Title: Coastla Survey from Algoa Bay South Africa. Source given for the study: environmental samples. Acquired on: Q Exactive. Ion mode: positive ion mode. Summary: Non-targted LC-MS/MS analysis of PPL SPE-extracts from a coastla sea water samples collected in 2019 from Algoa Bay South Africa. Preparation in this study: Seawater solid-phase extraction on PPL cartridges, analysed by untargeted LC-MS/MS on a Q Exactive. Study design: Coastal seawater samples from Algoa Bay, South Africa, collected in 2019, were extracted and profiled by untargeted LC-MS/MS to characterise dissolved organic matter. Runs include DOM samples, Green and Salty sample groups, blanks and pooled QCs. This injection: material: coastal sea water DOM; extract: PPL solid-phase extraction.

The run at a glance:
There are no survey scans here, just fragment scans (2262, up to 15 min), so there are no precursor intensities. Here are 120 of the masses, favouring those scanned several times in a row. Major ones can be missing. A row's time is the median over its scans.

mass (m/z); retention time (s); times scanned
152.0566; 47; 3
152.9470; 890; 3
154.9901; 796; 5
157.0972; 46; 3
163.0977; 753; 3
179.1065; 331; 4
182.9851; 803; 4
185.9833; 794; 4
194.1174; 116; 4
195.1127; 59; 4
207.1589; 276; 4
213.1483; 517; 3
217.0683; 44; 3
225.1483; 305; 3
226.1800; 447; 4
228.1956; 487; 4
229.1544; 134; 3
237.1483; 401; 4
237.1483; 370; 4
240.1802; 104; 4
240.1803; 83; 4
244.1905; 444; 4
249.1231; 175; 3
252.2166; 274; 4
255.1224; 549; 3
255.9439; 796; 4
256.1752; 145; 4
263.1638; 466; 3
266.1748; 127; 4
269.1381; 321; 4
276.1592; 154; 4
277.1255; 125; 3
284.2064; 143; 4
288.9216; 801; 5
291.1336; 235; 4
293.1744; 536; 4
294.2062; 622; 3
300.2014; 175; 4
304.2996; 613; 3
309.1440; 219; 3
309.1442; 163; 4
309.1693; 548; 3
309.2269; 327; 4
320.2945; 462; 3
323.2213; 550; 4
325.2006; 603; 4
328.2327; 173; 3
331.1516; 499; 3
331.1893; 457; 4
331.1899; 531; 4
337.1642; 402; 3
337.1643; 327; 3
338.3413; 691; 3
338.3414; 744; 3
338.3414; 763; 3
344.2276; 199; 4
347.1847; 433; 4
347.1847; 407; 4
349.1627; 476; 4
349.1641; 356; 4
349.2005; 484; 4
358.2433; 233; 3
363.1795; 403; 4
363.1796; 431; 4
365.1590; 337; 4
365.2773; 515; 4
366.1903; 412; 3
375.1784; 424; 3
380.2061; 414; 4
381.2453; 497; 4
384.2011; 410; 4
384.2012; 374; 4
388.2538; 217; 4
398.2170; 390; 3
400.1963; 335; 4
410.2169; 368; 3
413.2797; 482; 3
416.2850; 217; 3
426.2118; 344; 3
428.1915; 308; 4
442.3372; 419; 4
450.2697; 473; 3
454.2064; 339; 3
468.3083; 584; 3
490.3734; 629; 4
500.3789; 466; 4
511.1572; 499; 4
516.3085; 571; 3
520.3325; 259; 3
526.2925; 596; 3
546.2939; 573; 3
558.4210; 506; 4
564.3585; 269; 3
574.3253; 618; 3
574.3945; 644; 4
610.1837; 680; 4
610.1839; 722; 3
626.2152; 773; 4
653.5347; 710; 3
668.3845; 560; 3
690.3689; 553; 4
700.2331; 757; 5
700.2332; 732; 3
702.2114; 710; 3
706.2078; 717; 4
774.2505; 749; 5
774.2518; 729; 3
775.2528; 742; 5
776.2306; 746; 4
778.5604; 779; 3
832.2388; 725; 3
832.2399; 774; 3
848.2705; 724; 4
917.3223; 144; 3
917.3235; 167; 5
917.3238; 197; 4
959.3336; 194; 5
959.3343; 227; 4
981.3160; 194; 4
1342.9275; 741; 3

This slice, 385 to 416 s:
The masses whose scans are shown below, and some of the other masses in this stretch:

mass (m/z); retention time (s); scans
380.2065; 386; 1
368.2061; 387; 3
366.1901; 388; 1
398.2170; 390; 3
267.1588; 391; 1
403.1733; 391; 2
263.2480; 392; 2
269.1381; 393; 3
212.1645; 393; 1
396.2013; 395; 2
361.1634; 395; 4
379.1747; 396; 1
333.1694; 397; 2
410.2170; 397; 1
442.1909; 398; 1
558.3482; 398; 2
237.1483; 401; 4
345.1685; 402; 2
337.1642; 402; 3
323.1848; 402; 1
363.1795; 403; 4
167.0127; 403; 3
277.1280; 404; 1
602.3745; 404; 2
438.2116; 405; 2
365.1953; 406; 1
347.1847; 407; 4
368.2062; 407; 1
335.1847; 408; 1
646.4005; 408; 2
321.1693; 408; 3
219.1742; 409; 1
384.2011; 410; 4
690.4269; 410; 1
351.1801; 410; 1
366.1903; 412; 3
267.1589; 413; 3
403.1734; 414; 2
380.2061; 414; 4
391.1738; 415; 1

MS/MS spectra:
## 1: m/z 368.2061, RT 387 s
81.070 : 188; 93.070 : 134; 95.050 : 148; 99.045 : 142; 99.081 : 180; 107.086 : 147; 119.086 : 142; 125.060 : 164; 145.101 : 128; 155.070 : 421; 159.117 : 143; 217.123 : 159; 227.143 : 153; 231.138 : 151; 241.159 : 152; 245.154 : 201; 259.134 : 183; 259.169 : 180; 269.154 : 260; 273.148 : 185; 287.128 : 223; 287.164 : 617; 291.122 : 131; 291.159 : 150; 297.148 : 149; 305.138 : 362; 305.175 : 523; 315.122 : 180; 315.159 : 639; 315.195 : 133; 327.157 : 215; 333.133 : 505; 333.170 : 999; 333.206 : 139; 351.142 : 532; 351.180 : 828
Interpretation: Losses from the precursor: NH3 to 351.180, H2O + NH3 to 333.170. Candidate ion formulas, none certain: C19H30NO6+ 0.88. If right, neutral C19H26O6, [M+NH4]+. Under C19H30NO6+: fragments: 351.180 C19H27O6+, 333.170 C19H25O5+, 315.159 C19H23O4+, 305.175 C18H25O4+, 305.138 C17H21O5+, 291.159 C17H23O4+, 287.164 C18H23O3+, 287.128 C17H19O4+, 269.154 C18H21O2+, 259.169 C17H23O2+, 259.134 C16H19O3+, 245.154 C16H21O2+, 241.159 C17H21O+, 231.138 C15H19O2+, 227.143 C16H19O+, 217.123 C14H17O2+, 159.117 C12H15+, 155.070 C8H11O3+, 145.101 C11H13+, 125.060 C7H9O2+, 119.086 C9H11+, 107.086 C8H11+, 99.081 C6H11O+, 99.045 C5H7O2+, 95.050 C6H7O+, 93.070 C7H9+, 81.070 C6H9+. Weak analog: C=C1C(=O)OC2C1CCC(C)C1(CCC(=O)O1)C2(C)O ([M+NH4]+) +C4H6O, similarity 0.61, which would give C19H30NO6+.

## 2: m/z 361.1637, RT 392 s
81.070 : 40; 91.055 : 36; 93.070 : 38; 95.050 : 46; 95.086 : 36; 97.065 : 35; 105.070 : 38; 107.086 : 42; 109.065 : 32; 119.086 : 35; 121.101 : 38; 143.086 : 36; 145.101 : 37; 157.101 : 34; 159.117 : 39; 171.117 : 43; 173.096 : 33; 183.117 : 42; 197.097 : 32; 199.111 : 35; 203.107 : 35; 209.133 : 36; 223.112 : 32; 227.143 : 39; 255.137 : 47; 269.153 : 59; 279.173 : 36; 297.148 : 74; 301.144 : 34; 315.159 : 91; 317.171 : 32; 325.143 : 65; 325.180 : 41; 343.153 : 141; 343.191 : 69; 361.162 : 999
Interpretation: Tentative composition C18H26NaO6+. Estimated probability 0.73.
Fragment ions:
  361.162 precursor
  343.153 C18H24NaO5+ (H2O lost)
  301.144 C18H21O4+
  269.153 C18H21O2+
  255.137 C15H20NaO2+
  227.143 C16H19O+
  223.112 C16H15O+
  209.133 C16H17+
  203.107 C13H15O2+
  199.111 C14H15O+
  197.097 C14H13O+
  183.117 C14H15+
  173.096 C12H13O+
  171.117 C13H15+
  159.117 C12H15+
  157.101 C12H13+
  145.101 C11H13+
  143.086 C11H11+
  121.101 C9H13+
  119.086 C9H11+
  109.065 C7H9O+
  107.086 C8H11+
  105.070 C8H9+
  97.065 C6H9O+
  95.086 C7H11+
  95.050 C6H7O+
  93.070 C7H9+
  91.055 C7H7+
  81.070 C6H9+

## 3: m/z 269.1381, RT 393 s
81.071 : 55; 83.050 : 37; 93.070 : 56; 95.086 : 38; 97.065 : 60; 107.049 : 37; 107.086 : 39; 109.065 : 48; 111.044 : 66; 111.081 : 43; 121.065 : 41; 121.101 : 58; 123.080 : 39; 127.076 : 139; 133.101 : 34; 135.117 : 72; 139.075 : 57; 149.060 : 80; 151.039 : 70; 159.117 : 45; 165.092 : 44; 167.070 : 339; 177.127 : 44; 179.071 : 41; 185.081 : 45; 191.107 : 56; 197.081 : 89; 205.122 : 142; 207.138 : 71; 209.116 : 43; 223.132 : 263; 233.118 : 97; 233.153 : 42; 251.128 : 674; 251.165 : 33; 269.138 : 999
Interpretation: Ion C14H21O5+, likely [M+H]+ of C14H20O5; structure open. Estimated probability 0.86.
Fragment ions:
  269.138 precursor
  251.128 C14H19O4+ (H2O lost)
  233.118 C14H17O3+ (2 H2O lost)
  207.138 C13H19O2+ (CH2O3 lost)
  205.122 C13H17O2+ (CH2O2 + H2O lost)
  197.081 C10H13O4+ (C4H8O lost)
  191.107 C12H15O2+ (C2H6O3 lost)
  185.081 C9H13O4+ (C5H8O lost)
  179.071 C10H11O3+ (C4H10O2 lost)
  177.127 C12H17O+ (C2H4O4 lost)
  167.070 C9H11O3+
  165.092 C10H13O2+
  159.117 C12H15+
  151.039 C8H7O3+
  149.060 C9H9O2+
  139.075 C8H11O2+
  135.117 C10H15+
  133.101 C10H13+
  127.076 C7H11O2+
  123.080 C8H11O+
  121.101 C9H13+
  121.065 C8H9O+
  111.081 C7H11O+
  111.044 C6H7O2+
  109.065 C7H9O+
  107.086 C8H11+
  107.049 C7H7O+
  97.065 C6H9O+
  95.086 C7H11+
  93.070 C7H9+
  83.050 C5H7O+
  81.071 C6H9+

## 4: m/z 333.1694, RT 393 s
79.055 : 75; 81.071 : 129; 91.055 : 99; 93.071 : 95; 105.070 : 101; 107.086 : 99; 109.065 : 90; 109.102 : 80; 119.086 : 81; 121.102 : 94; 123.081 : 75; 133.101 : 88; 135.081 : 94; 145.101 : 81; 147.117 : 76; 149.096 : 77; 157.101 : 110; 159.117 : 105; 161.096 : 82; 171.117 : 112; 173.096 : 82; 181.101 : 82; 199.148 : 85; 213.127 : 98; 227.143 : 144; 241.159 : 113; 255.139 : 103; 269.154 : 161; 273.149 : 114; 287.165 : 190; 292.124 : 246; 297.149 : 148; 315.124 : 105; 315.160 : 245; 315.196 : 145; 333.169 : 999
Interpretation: Ion formula C19H25O5+; adduct and structure open. Estimated probability 1.00.
Fragment ions:
  333.169 precursor
  315.160 C19H23O4+ (H2O lost)
  297.149 C19H21O3+ (2 H2O lost)
  287.165 C18H23O3+ (CH2O2 lost)
  273.149 C17H21O3+ (C2H4O2 lost)
  269.154 C18H21O2+ (CH2O2 + H2O lost)
  255.139 C17H19O2+ (C2H6O3 lost)
  241.159 C17H21O+ (C2H4O4 lost)
  227.143 C16H19O+
  213.127 C15H17O+
  199.148 C15H19+
  181.101 C14H13+
  173.096 C12H13O+
  171.117 C13H15+
  161.096 C11H13O+
  159.117 C12H15+
  157.101 C12H13+
  149.096 C10H13O+
  147.117 C11H15+
  145.101 C11H13+
  135.081 C9H11O+
  133.101 C10H13+
  123.081 C8H11O+
  121.102 C9H13+
  119.086 C9H11+
  109.102 C8H13+
  109.065 C7H9O+
  107.086 C8H11+
  105.070 C8H9+
  93.071 C7H9+
  91.055 C7H7+
  81.071 C6H9+
  79.055 C6H7+

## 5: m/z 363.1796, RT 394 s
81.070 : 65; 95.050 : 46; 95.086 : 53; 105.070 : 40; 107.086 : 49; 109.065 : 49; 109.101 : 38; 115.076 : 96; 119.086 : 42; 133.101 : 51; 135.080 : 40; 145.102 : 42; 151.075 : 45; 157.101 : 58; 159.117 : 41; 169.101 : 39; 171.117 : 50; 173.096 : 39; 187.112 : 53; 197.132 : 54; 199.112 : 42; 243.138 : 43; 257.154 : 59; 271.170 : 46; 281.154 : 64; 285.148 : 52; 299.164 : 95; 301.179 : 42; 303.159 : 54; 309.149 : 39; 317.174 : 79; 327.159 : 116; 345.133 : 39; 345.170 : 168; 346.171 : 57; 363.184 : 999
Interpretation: Losses from the precursor: H2O to 345.170, 2 H2O to 327.159, CH2O2 to 317.174, CH2O2 + H2O to 299.164. Low-mass fragments fit 171.117 C13H15+, 169.101 C13H13+, 159.117 C12H15+, 157.101 C12H13+, 145.102 C11H13+, 135.080 C9H11O+, 133.101 C10H13+, 119.086 C9H11+, 115.076 C6H11O2+, 109.101 C8H13+, 109.065 C7H9O+, 107.086 C8H11+, 105.070 C8H9+, 95.086 C7H11+, 95.050 C6H7O+, 81.070 C6H9+.

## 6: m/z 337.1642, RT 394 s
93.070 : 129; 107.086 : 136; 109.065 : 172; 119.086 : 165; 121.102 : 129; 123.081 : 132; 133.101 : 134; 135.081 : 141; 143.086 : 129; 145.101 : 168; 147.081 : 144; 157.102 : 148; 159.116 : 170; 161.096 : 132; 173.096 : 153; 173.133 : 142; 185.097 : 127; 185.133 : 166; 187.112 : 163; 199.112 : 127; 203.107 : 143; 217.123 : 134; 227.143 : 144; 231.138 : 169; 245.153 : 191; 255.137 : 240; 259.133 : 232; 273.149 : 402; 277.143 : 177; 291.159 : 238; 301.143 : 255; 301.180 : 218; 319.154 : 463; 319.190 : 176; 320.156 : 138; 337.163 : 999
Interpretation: Losses from the precursor: H2O to 319.154, 2 H2O to 301.143, CH2O2 to 291.159, CH2O2 + H2O to 273.149. Low-mass fragments fit 173.133 C13H17+, 157.102 C12H13+, 145.101 C11H13+, 143.086 C11H11+, 135.081 C9H11O+, 133.101 C10H13+, 123.081 C8H11O+, 121.102 C9H13+, 119.086 C9H11+, 109.065 C7H9O+, 107.086 C8H11+, 93.070 C7H9+.

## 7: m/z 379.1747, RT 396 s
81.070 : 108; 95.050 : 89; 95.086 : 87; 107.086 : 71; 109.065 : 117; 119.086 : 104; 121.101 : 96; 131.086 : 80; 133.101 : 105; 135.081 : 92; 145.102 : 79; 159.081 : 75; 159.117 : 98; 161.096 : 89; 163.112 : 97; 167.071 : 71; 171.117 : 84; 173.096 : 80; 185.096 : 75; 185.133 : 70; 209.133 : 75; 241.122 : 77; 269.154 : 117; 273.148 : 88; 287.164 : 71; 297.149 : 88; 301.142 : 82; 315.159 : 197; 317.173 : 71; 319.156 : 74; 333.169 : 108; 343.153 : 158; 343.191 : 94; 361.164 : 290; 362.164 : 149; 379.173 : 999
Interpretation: Losses from the precursor: CH2O2 to 333.169, C2H4O2 to 319.156, CH2O2 + H2O to 315.159. Low-mass fragments fit 171.117 C13H15+, 163.112 C11H15O+, 159.117 C12H15+, 145.102 C11H13+, 135.081 C9H11O+, 133.101 C10H13+, 131.086 C10H11+, 121.101 C9H13+, 119.086 C9H11+, 109.065 C7H9O+, 107.086 C8H11+, 95.086 C7H11+, 95.050 C6H7O+, 81.070 C6H9+.

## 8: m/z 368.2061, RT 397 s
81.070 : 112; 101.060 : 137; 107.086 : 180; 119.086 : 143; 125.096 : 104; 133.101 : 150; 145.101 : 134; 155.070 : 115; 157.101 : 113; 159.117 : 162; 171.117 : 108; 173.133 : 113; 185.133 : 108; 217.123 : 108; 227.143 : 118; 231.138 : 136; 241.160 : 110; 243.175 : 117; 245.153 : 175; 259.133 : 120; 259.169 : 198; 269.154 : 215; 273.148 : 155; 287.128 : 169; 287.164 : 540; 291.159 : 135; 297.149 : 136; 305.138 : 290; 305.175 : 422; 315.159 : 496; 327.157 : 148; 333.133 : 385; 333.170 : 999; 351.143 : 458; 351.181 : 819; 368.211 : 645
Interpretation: Losses from the precursor: NH3 to 351.181, H2O + NH3 to 333.170. Candidate ion formulas, none certain: C19H30NO6+ 0.89. If right, neutral C19H26O6, [M+NH4]+. Under C19H30NO6+: assigned product ions: 351.181 C19H27O6+, 333.170 C19H25O5+, 315.159 C19H23O4+, 305.175 C18H25O4+, 305.138 C17H21O5+, 297.149 C19H21O3+, 291.159 C17H23O4+, 287.164 C18H23O3+, 287.128 C17H19O4+, 269.154 C18H21O2+, 259.169 C17H23O2+, 259.133 C16H19O3+, 243.175 C17H23O+, 241.160 C17H21O+, 231.138 C15H19O2+, 227.143 C16H19O+, 217.123 C14H17O2+, 185.133 C14H17+, 173.133 C13H17+, 171.117 C13H15+, 159.117 C12H15+, 157.101 C12H13+, 155.070 C8H11O3+, 145.101 C11H13+, 133.101 C10H13+, 125.096 C8H13O+, 119.086 C9H11+, 107.086 C8H11+, 101.060 C5H9O2+, 81.070 C6H9+. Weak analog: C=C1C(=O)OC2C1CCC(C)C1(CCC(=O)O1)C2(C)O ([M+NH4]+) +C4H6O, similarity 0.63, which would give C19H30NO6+.

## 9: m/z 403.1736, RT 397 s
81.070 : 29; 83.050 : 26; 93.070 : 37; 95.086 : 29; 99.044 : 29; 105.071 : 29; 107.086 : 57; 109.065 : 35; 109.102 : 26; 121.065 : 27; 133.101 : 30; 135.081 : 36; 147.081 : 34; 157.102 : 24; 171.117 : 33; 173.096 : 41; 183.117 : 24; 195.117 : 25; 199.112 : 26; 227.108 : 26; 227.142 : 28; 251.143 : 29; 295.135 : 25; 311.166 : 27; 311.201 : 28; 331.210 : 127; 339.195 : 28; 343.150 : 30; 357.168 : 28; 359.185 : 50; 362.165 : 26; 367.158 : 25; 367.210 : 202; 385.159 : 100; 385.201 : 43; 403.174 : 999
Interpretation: Losses from the precursor: CO2 to 359.185, CH2O2 to 357.168, C6H8O6 to 227.142. Low-mass fragments fit 171.117 C13H15+, 157.102 C12H13+, 135.081 C9H11O+, 133.101 C10H13+, 121.065 C8H9O+, 109.102 C8H13+, 109.065 C7H9O+, 107.086 C8H11+, 105.071 C8H9+, 99.044 C5H7O2+, 95.086 C7H11+, 93.070 C7H9+, 83.050 C5H7O+, 81.070 C6H9+.

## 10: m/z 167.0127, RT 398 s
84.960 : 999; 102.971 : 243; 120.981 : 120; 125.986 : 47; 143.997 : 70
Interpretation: Likely inorganic or metal-containing ion. Estimated probability 0.80.

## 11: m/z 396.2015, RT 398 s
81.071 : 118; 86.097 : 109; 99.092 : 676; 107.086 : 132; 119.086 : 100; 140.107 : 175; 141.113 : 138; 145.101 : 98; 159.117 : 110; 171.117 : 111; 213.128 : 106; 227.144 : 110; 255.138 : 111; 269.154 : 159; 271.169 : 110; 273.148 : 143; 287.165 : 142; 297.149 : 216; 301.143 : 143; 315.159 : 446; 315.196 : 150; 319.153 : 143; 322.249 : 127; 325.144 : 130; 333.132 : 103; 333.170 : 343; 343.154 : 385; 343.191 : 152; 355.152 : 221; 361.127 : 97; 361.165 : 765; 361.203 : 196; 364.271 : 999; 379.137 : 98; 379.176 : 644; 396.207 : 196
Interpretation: Ion C20H30NO7+, likely [M+NH4]+ of C20H26O7; structure open. Estimated probability 0.99.
Fragment ions:
  396.207 precursor
  379.176 C20H27O7+ (NH3 lost)
  361.165 C20H25O6+ (H2O + NH3 lost)
  343.154 C20H23O5+ (2 H2O + NH3 lost)
  333.170 C19H25O5+ (CH5NO2 lost)
  325.144 C20H21O4+
  315.159 C19H23O4+
  297.149 C19H21O3+
  287.165 C18H23O3+
  271.169 C18H23O2+
  269.154 C18H21O2+
  255.138 C17H19O2+
  227.144 C16H19O+
  213.128 C15H17O+
  171.117 C13H15+
  159.117 C12H15+
  145.101 C11H13+
  119.086 C9H11+
  107.086 C8H11+
  81.071 C6H9+

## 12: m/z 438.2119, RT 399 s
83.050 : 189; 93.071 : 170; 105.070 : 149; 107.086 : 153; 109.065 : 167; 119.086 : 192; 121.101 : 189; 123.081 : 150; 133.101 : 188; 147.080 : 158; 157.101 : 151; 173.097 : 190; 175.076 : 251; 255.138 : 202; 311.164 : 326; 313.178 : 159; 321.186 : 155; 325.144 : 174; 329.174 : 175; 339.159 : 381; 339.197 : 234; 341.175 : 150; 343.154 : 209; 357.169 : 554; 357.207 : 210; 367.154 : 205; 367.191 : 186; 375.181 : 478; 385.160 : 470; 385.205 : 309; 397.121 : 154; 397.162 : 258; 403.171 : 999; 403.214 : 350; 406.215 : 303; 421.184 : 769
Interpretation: Ion C22H32NO8+, likely [M+NH4]+ of C22H28O8; structure open.

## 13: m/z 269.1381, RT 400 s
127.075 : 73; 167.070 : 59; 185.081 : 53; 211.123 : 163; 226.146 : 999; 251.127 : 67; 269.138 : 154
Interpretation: Ion formula C14H21O5+; adduct and structure open. This scan alone may not settle the call. Much of the strong signal is not assigned to this ion.

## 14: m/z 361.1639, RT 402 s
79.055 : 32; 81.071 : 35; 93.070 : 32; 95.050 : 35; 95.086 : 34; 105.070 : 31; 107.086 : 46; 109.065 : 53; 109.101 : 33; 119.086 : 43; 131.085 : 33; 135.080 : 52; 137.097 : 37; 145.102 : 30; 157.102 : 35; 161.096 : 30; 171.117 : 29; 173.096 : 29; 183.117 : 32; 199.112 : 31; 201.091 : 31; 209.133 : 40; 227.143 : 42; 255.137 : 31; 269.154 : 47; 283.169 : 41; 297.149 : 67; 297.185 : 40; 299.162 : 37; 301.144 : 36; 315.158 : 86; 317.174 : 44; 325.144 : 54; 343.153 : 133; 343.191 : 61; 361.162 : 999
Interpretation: Losses from the precursor: H2O to 343.153, 2 H2O to 325.144, CO2 to 317.174, CH2O2 + H2O to 297.149. Low-mass fragments fit 171.117 C13H15+, 157.102 C12H13+, 145.102 C11H13+, 137.097 C9H13O+, 135.080 C9H11O+, 131.085 C10H11+, 119.086 C9H11+, 109.101 C8H13+, 109.065 C7H9O+, 107.086 C8H11+, 105.070 C8H9+, 95.086 C7H11+, 95.050 C6H7O+, 93.070 C7H9+, 81.071 C6H9+.

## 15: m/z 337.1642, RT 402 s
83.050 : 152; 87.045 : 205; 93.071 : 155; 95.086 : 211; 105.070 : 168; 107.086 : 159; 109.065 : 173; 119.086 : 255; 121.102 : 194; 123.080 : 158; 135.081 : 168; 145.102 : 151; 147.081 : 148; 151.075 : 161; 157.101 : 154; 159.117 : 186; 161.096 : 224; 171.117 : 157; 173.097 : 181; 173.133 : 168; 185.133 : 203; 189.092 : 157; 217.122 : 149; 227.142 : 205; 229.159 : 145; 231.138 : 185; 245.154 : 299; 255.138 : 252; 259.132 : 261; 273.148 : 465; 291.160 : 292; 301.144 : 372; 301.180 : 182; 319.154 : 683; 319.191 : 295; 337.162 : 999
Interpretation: Losses from the precursor: H2O to 319.154, 2 H2O to 301.144, CH2O2 to 291.160, CH2O2 + H2O to 273.148. Low-mass fragments fit 173.133 C13H17+, 171.117 C13H15+, 159.117 C12H15+, 157.101 C12H13+, 145.102 C11H13+, 135.081 C9H11O+, 123.080 C8H11O+, 121.102 C9H13+, 119.086 C9H11+, 109.065 C7H9O+, 107.086 C8H11+, 105.070 C8H9+, 95.086 C7H11+, 93.071 C7H9+, 87.045 C4H7O2+, 83.050 C5H7O+.

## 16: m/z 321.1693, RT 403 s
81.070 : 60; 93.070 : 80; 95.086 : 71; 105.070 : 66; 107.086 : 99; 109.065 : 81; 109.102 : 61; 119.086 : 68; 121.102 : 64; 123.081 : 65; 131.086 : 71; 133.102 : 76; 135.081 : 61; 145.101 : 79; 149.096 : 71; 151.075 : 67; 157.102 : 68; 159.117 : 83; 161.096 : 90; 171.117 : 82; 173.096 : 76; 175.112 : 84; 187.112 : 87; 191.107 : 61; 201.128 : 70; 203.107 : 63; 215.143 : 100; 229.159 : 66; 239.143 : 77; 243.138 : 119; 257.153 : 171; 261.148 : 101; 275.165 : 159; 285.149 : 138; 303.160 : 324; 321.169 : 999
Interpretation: Losses from the precursor: H2O to 303.160, 2 H2O to 285.149, CH2O2 to 275.165, CH2O2 + H2O to 257.153. Low-mass fragments fit 171.117 C13H15+, 159.117 C12H15+, 157.102 C12H13+, 149.096 C10H13O+, 145.101 C11H13+, 135.081 C9H11O+, 133.102 C10H13+, 131.086 C10H11+, 123.081 C8H11O+, 121.102 C9H13+, 119.086 C9H11+, 109.102 C8H13+, 109.065 C7H9O+, 107.086 C8H11+, 105.070 C8H9+, 95.086 C7H11+, 93.070 C7H9+, 81.070 C6H9+.

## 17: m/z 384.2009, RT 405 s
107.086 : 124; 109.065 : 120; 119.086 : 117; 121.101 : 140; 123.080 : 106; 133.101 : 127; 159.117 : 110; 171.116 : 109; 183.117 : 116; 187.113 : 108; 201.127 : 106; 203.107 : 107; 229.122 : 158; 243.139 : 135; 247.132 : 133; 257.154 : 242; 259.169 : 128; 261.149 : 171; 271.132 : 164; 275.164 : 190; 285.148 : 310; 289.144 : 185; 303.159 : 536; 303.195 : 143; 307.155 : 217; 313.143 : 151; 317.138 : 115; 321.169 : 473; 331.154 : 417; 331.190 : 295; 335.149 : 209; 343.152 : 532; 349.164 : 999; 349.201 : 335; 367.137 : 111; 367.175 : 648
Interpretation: Ion C19H30NO7+, likely [M+NH4]+ of C19H26O7; structure open. Estimated probability 0.96.
Fragment ions:
  367.175 C19H27O7+ (NH3 lost)
  331.154 C19H23O5+ (2 H2O + NH3 lost)
  317.138 C18H21O5+
  307.155 C17H23O5+ (C2H7NO2 lost)
  303.159 C18H23O4+
  289.144 C17H21O4+
  275.164 C17H23O3+
  261.149 C16H21O3+
  259.169 C17H23O2+
  257.154 C17H21O2+
  243.139 C16H19O2+
  203.107 C13H15O2+
  201.127 C14H17O+
  187.113 C13H15O+
  183.117 C14H15+
  171.116 C13H15+
  159.117 C12H15+
  133.101 C10H13+
  123.080 C8H11O+
  121.101 C9H13+
  119.086 C9H11+
  109.065 C7H9O+
  107.086 C8H11+

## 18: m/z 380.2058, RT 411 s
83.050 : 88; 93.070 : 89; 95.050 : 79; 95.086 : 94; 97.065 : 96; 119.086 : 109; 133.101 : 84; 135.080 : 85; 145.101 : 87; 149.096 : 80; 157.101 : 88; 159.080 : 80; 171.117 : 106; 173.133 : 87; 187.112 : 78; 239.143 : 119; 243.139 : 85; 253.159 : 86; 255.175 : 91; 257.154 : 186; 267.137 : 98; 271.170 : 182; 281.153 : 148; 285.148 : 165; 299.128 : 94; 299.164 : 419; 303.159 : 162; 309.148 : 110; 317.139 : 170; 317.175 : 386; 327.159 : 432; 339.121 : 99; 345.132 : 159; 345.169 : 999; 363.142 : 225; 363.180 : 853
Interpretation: Ion C20H30NO6+, likely [M+NH4]+ of C20H26O6; structure open. Estimated probability 0.97.
Fragment ions:
  363.180 C20H27O6+ (NH3 lost)
  327.159 C20H23O4+ (2 H2O + NH3 lost)
  317.175 C19H25O4+ (CH5NO2 lost)
  317.139 C18H21O5+
  303.159 C18H23O4+ (C2H7NO2 lost)
  299.164 C19H23O3+
  299.128 C18H19O4+
  281.153 C19H21O2+
  271.170 C18H23O2+
  257.154 C17H21O2+
  255.175 C18H23O+
  253.159 C18H21O+
  243.139 C16H19O2+
  239.143 C17H19O+
  187.112 C13H15O+
  173.133 C13H17+
  171.117 C13H15+
  159.080 C11H11O+
  157.101 C12H13+
  149.096 C10H13O+
  145.101 C11H13+
  135.080 C9H11O+
  133.101 C10H13+
  119.086 C9H11+
  97.065 C6H9O+
  95.086 C7H11+
  95.050 C6H7O+
  93.070 C7H9+
  83.050 C5H7O+

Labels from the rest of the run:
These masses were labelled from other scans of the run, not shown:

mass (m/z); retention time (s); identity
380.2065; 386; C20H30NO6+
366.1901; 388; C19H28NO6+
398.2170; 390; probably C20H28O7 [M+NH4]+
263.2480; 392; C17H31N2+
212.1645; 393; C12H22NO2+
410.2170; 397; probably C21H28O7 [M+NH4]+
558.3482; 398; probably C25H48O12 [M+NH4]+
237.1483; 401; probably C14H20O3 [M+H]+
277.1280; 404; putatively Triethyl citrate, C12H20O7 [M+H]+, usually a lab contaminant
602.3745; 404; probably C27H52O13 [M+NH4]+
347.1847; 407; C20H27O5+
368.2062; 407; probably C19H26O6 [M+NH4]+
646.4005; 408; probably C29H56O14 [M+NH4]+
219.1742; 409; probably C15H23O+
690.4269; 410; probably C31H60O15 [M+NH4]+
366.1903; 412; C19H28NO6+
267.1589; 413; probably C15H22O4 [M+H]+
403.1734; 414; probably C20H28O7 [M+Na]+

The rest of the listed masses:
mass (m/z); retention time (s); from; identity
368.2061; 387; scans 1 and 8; no label
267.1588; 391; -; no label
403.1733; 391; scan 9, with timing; probably [M+Na]+ of the molecule that gives 398.2170 (C20H28O7)
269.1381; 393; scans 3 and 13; probably C14H20O5 [M+H]+
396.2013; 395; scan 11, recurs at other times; probably C20H26O7 [M+NH4]+ (perhaps background, or a peak's tail)
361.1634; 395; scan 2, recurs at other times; tentatively C18H26NaO6+ (perhaps background, or a peak's tail)
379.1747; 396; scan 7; no label
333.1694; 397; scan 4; C19H25O5+
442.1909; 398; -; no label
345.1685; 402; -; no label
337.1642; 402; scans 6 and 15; no label
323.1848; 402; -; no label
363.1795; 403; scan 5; no label
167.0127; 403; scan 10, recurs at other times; probably an inorganic or metal-containing ion (perhaps background, or a peak's tail)
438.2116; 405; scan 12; probably C22H28O8 [M+NH4]+
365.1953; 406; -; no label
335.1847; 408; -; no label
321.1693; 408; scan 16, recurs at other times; no label (perhaps background, or a peak's tail)
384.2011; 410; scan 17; probably C19H26O7 [M+NH4]+
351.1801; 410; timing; probably [M+H]+ of the molecule that gives 368.2062 (C19H26O6)
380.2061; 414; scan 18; probably C20H26O6 [M+NH4]+
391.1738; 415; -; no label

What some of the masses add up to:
- At 390 s, 2 masses probably come from one molecule, C20H28O7: 398.2170 [M+NH4]+ and 403.1733 [M+Na]+.
- At 407 s, 2 masses probably come from one molecule, C19H26O6: 368.2062 [M+NH4]+ and 351.1801 [M+H]+.